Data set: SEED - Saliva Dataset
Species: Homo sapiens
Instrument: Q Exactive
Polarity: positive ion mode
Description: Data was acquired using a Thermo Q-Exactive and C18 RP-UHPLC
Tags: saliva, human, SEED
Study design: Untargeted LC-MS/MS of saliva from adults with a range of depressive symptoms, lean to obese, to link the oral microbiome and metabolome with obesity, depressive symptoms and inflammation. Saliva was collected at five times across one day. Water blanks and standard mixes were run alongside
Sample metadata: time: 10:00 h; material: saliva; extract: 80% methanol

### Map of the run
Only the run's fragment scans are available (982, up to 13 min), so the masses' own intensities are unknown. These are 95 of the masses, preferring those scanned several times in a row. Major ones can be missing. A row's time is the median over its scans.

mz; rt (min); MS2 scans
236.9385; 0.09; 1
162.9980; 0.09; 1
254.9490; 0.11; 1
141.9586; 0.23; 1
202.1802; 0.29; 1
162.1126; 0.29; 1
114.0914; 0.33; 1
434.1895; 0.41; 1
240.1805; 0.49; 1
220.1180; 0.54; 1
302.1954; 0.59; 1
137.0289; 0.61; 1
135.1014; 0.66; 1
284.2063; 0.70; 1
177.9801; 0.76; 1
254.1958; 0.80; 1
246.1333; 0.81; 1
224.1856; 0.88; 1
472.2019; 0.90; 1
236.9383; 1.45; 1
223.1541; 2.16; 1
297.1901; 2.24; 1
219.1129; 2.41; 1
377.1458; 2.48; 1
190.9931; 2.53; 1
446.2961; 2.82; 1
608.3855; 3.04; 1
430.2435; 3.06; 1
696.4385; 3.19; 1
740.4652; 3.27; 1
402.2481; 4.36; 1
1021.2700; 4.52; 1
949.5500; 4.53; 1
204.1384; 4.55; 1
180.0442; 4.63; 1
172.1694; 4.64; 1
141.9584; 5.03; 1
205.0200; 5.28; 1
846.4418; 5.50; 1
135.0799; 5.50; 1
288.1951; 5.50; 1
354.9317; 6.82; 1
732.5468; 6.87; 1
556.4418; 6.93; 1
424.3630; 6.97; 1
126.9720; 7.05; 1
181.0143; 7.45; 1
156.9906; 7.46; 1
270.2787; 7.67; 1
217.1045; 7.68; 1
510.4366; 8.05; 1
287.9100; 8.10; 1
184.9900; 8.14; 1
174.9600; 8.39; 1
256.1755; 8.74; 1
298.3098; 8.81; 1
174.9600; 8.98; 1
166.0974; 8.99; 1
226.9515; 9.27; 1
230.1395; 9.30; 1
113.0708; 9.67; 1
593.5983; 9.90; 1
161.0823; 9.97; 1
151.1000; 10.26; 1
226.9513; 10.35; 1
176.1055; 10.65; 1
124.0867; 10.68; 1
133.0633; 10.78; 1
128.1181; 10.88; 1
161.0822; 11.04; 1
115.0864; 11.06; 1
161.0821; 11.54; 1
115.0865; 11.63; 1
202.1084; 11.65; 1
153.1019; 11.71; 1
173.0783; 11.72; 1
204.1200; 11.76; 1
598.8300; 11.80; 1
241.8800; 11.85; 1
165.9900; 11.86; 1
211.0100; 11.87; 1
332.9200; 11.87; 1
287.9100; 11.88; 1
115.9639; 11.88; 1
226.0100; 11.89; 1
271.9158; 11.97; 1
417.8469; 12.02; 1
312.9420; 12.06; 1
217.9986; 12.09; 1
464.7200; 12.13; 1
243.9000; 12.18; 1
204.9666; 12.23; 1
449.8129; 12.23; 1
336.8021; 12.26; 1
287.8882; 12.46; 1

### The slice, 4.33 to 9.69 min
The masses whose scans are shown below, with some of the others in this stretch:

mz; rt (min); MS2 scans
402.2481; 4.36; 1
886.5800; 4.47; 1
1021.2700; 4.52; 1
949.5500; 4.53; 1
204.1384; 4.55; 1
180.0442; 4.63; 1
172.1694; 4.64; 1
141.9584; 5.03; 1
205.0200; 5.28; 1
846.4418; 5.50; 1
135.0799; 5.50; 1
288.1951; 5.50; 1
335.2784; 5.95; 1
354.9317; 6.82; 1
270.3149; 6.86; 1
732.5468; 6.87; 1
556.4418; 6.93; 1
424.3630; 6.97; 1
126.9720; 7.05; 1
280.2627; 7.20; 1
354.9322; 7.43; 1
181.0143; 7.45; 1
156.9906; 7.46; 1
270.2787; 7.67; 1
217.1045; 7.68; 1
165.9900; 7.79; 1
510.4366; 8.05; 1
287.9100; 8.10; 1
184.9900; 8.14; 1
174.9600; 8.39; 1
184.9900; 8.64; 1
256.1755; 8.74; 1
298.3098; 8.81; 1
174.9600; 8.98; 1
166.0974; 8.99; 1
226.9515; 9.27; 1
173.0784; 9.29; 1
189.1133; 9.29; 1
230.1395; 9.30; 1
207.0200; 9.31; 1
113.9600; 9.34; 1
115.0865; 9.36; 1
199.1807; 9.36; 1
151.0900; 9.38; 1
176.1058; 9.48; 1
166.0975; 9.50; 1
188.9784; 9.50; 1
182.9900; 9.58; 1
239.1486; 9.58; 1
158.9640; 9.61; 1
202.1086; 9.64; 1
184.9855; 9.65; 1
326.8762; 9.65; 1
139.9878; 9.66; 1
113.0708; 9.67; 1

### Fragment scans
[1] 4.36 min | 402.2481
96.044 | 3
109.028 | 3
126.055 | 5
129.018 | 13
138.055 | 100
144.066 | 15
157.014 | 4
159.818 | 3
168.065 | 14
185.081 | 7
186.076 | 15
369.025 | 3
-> Likely formula C20H35NO7 ([M+H]+, ion C20H36NO7+). Estimated probability 0.79. Class: Organooxygen compounds.
Peak assignments:
- 126.055: C6H8NO2+
- 129.018: C5H5O4+
- 138.055: C7H8NO2+
- 144.066: C6H10NO3+
- 157.014: C6H5O5+
- 168.065: C8H10NO3+
- 185.081: C9H13O4+
- 186.076: C8H12NO4+

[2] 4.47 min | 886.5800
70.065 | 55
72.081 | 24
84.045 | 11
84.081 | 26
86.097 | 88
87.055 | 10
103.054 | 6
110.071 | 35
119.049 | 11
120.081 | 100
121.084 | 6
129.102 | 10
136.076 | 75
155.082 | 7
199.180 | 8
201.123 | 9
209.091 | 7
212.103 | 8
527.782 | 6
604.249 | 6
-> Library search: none. Formula: undetermined. Small ions: 155.082 C7H11N2O2+, 120.081 C8H10N+, 103.054 C8H7+, 87.055 C3H7N2O+, 86.097 C5H12N+, 84.081 C5H10N+, 84.045 C4H6NO+, 72.081 C4H10N+, 70.065 C4H8N+. Commonly read as 120.081 (phenylalanine immonium), 86.097 (leucine or isoleucine immonium), 84.081 (lysine or pipecolate immonium), though other structures fit.

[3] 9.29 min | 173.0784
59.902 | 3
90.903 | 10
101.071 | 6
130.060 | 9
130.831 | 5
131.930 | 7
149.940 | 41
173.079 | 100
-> Reads as inorganic or metal-containing ion. This scan alone may not settle the call. Estimated probability 0.78.

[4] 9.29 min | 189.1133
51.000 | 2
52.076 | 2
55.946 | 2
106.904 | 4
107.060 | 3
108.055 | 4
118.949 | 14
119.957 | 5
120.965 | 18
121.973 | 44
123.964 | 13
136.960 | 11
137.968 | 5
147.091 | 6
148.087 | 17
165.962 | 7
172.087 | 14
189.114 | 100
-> Reads as inorganic or metal-containing ion. Estimated probability 0.80.

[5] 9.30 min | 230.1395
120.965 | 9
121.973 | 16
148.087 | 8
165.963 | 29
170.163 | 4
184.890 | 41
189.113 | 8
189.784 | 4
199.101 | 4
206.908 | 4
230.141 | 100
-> Ion formula probably C12H16N5+. This scan alone may not settle the call.

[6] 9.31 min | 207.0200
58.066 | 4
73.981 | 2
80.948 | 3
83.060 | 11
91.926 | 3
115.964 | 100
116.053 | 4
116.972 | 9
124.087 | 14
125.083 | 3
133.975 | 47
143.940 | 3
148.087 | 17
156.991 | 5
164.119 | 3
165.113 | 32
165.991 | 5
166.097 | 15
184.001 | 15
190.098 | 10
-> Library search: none. Formula: undetermined.

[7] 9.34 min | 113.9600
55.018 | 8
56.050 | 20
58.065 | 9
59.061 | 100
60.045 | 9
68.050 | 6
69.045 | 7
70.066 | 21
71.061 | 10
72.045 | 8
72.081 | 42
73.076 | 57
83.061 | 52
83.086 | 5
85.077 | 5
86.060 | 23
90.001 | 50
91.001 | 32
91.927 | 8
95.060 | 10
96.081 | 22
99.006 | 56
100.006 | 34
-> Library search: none. Formula: undetermined.

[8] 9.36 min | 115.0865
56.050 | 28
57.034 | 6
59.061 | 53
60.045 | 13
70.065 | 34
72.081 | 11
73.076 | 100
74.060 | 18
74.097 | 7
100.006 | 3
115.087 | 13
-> Likely formula C5H10N2O ([M+H]+, ion C5H11N2O+). Estimated probability 0.89.
Candidates for C5H10N2O [M+H]+, with the chance of each:
- N-(1-aminopropylidene)acetamide, CCC(N)=NC(C)=O (0.08)
- N-ethanimidoyl-N-methylacetamide, CC(=N)N(C)C(C)=O (0.05)
- none of these (0.87)
Peak assignments:
- 56.050: C3H6N+ loss of C2H5NO
- 57.034: C3H5O+ loss of C2H6N2
- 59.061: C2H7N2+ loss of C3H4O
- 60.045: C2H6NO+ loss of C3H5N
- 70.065: C4H8N+ loss of CH3NO
- 72.081: C4H10N+ loss of HNCO
- 73.076: C3H9N2+ loss of C2H2O
- 74.060: C3H8NO+ loss of C2H3N
- 115.087: C5H11N2O+ precursor

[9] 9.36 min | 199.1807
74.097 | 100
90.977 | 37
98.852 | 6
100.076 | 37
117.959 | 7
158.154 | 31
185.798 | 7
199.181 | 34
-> Ion formula probably C11H23N2O+. Estimated probability 0.61.
Peak assignments:
- 74.097: C4H12N+
- 100.076: C5H10NO+ loss of C6H13N
- 158.154: C9H20NO+ loss of C2H3N
- 199.181: C11H23N2O+ precursor

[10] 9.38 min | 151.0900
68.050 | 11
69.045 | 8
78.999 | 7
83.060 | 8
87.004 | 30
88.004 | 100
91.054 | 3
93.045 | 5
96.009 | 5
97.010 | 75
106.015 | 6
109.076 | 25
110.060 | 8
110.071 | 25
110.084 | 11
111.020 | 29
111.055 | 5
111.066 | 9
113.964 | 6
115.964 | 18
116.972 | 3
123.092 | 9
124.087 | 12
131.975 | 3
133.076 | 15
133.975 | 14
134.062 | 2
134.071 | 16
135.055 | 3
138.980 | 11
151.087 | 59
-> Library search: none. Formula: undetermined.

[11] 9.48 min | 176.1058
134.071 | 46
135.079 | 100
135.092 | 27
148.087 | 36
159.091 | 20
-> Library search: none. Formula: undetermined. Small ions: 148.087 C8H10N3+, 135.092 C8H11N2+, 134.071 C7H8N3+.

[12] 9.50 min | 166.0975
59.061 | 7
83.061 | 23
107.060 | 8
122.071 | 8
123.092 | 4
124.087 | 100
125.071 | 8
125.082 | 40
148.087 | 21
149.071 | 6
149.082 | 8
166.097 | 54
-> Likely formula C8H11N3O ([M+H]+, ion C8H12N3O+). Estimated probability 0.89.
Candidates for C8H11N3O [M+H]+, with the chance of each:
- N-(2,5-dimethylpyrimidin-4-yl)acetamide, CC(=O)Nc1nc(C)ncc1C (in silico) (0.09)
- CC(=O)Nc1cnc(C)nc1C (in silico) (0.04)
- CC(=O)Nc1nc(C)cnc1C (in silico) (0.04)
- none of these (0.83)
Peak assignments:
- 59.061: C2H7N2+
- 83.061: C4H7N2+ loss of C4H5NO
- 107.060: C6H7N2+ loss of C2H5NO
- 122.071: C6H8N3+ loss of C2H4O
- 123.092: C7H11N2+ loss of HNCO
- 124.087: C6H10N3+ loss of C2H2O
- 125.071: C6H9N2O+ loss of C2H3N
- 148.087: C8H10N3+ loss of H2O
- 149.071: C8H9N2O+ loss of NH3
- 166.097: C8H12N3O+ precursor

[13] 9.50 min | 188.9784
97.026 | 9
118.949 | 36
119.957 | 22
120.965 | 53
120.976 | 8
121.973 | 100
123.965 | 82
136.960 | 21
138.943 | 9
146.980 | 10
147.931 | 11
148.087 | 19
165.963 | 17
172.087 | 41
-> Reads as inorganic or metal-containing ion. Estimated probability 0.80.

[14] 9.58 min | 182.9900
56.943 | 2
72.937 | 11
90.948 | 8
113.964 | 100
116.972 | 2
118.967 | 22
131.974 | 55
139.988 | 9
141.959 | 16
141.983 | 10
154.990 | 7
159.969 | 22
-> Reads as inorganic or metal-containing ion. Estimated probability 0.80.

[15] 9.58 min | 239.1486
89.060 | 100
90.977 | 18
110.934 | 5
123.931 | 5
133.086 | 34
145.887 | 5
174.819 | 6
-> Likely pentaethylene glycol, OCCOCCOCCOCCOCCO (C10H22O6, [M+H]+). Estimated probability 0.88. Class: Organooxygen compounds.
Candidates for C10H22O6 [M+H]+, with the chance of each:
- pentaethylene glycol, OCCOCCOCCOCCOCCO (0.88)
- none of these (0.12)
Peak assignments:
- 89.060: C4H9O2+ (*CCOCCO)
- 133.086: C6H13O3+ (*CCOCCOCCO)

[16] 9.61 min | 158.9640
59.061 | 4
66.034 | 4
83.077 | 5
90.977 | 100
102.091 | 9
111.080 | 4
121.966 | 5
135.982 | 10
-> Reads as salt cluster ion. Estimated probability 0.80.

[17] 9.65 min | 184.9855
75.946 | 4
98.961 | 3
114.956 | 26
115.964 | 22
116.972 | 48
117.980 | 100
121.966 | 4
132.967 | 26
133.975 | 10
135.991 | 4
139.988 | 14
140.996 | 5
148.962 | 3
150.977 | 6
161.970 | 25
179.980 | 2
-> Reads as inorganic or metal-containing ion. Estimated probability 0.80.

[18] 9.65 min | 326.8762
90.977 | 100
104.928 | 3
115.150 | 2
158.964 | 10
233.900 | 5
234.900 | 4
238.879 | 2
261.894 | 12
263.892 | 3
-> Probably not a sample metabolite as such: salt cluster ion, C2H6O6Cl2Na4K+. Estimated probability 0.97.

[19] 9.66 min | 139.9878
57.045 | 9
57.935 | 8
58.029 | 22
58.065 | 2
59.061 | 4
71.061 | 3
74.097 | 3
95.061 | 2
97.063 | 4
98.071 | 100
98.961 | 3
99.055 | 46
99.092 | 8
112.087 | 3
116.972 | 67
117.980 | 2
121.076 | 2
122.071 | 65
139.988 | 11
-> Reads as inorganic or metal-containing ion. This scan alone may not settle the call. Estimated probability 0.78.

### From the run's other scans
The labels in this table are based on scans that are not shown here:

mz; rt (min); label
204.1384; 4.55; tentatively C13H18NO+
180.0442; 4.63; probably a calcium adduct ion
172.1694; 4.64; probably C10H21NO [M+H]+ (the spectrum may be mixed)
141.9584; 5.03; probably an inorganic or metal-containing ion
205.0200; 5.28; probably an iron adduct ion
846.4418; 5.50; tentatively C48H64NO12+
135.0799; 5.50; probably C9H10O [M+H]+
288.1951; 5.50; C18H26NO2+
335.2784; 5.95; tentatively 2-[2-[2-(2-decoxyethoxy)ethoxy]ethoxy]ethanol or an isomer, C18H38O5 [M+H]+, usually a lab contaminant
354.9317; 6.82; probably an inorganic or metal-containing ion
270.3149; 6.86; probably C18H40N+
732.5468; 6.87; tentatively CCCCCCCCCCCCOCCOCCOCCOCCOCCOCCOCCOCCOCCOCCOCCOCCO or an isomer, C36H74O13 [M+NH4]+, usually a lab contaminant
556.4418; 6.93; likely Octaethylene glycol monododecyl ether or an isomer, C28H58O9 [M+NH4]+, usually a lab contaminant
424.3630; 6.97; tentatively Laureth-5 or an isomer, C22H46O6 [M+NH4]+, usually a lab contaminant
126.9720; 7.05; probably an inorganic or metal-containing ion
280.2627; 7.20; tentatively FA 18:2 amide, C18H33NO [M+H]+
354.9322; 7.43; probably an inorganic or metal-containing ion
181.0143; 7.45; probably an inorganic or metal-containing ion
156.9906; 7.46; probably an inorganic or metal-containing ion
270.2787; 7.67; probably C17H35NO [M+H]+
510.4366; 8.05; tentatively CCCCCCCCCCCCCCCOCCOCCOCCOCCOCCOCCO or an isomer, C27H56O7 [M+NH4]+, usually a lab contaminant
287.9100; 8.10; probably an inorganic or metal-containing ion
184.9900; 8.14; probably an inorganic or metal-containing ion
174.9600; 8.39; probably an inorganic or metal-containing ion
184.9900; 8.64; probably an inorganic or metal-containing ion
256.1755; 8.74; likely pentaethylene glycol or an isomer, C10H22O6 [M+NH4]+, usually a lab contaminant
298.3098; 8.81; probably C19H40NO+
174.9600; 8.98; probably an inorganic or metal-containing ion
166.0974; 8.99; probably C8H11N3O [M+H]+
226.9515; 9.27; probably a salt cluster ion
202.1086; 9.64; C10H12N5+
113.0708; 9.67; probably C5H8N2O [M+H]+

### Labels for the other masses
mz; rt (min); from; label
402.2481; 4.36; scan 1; probably C20H35NO7 [M+H]+
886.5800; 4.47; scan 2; unassigned
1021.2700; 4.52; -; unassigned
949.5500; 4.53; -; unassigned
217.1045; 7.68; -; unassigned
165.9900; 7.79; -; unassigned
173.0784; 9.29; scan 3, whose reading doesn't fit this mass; unassigned
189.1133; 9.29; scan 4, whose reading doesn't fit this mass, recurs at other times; unassigned (perhaps background, or a peak's tail)
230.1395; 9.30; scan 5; tentatively C12H16N5+
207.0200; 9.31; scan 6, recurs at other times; unassigned (perhaps background, or a peak's tail)
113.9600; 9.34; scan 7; unassigned
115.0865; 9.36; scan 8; probably C5H10N2O [M+H]+
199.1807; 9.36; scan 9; tentatively C11H23N2O+
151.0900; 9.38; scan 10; unassigned
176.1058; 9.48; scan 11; unassigned
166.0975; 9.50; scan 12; probably C8H11N3O [M+H]+
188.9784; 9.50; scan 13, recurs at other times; probably an inorganic or metal-containing ion (perhaps background, or a peak's tail)
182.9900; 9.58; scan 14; probably an inorganic or metal-containing ion
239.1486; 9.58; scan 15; likely pentaethylene glycol, C10H22O6 [M+H]+, usually a lab contaminant
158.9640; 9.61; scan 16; probably a salt cluster ion
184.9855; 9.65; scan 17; probably an inorganic or metal-containing ion
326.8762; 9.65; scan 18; probably a salt cluster ion
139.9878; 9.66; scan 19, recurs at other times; probably an inorganic or metal-containing ion (perhaps background, or a peak's tail)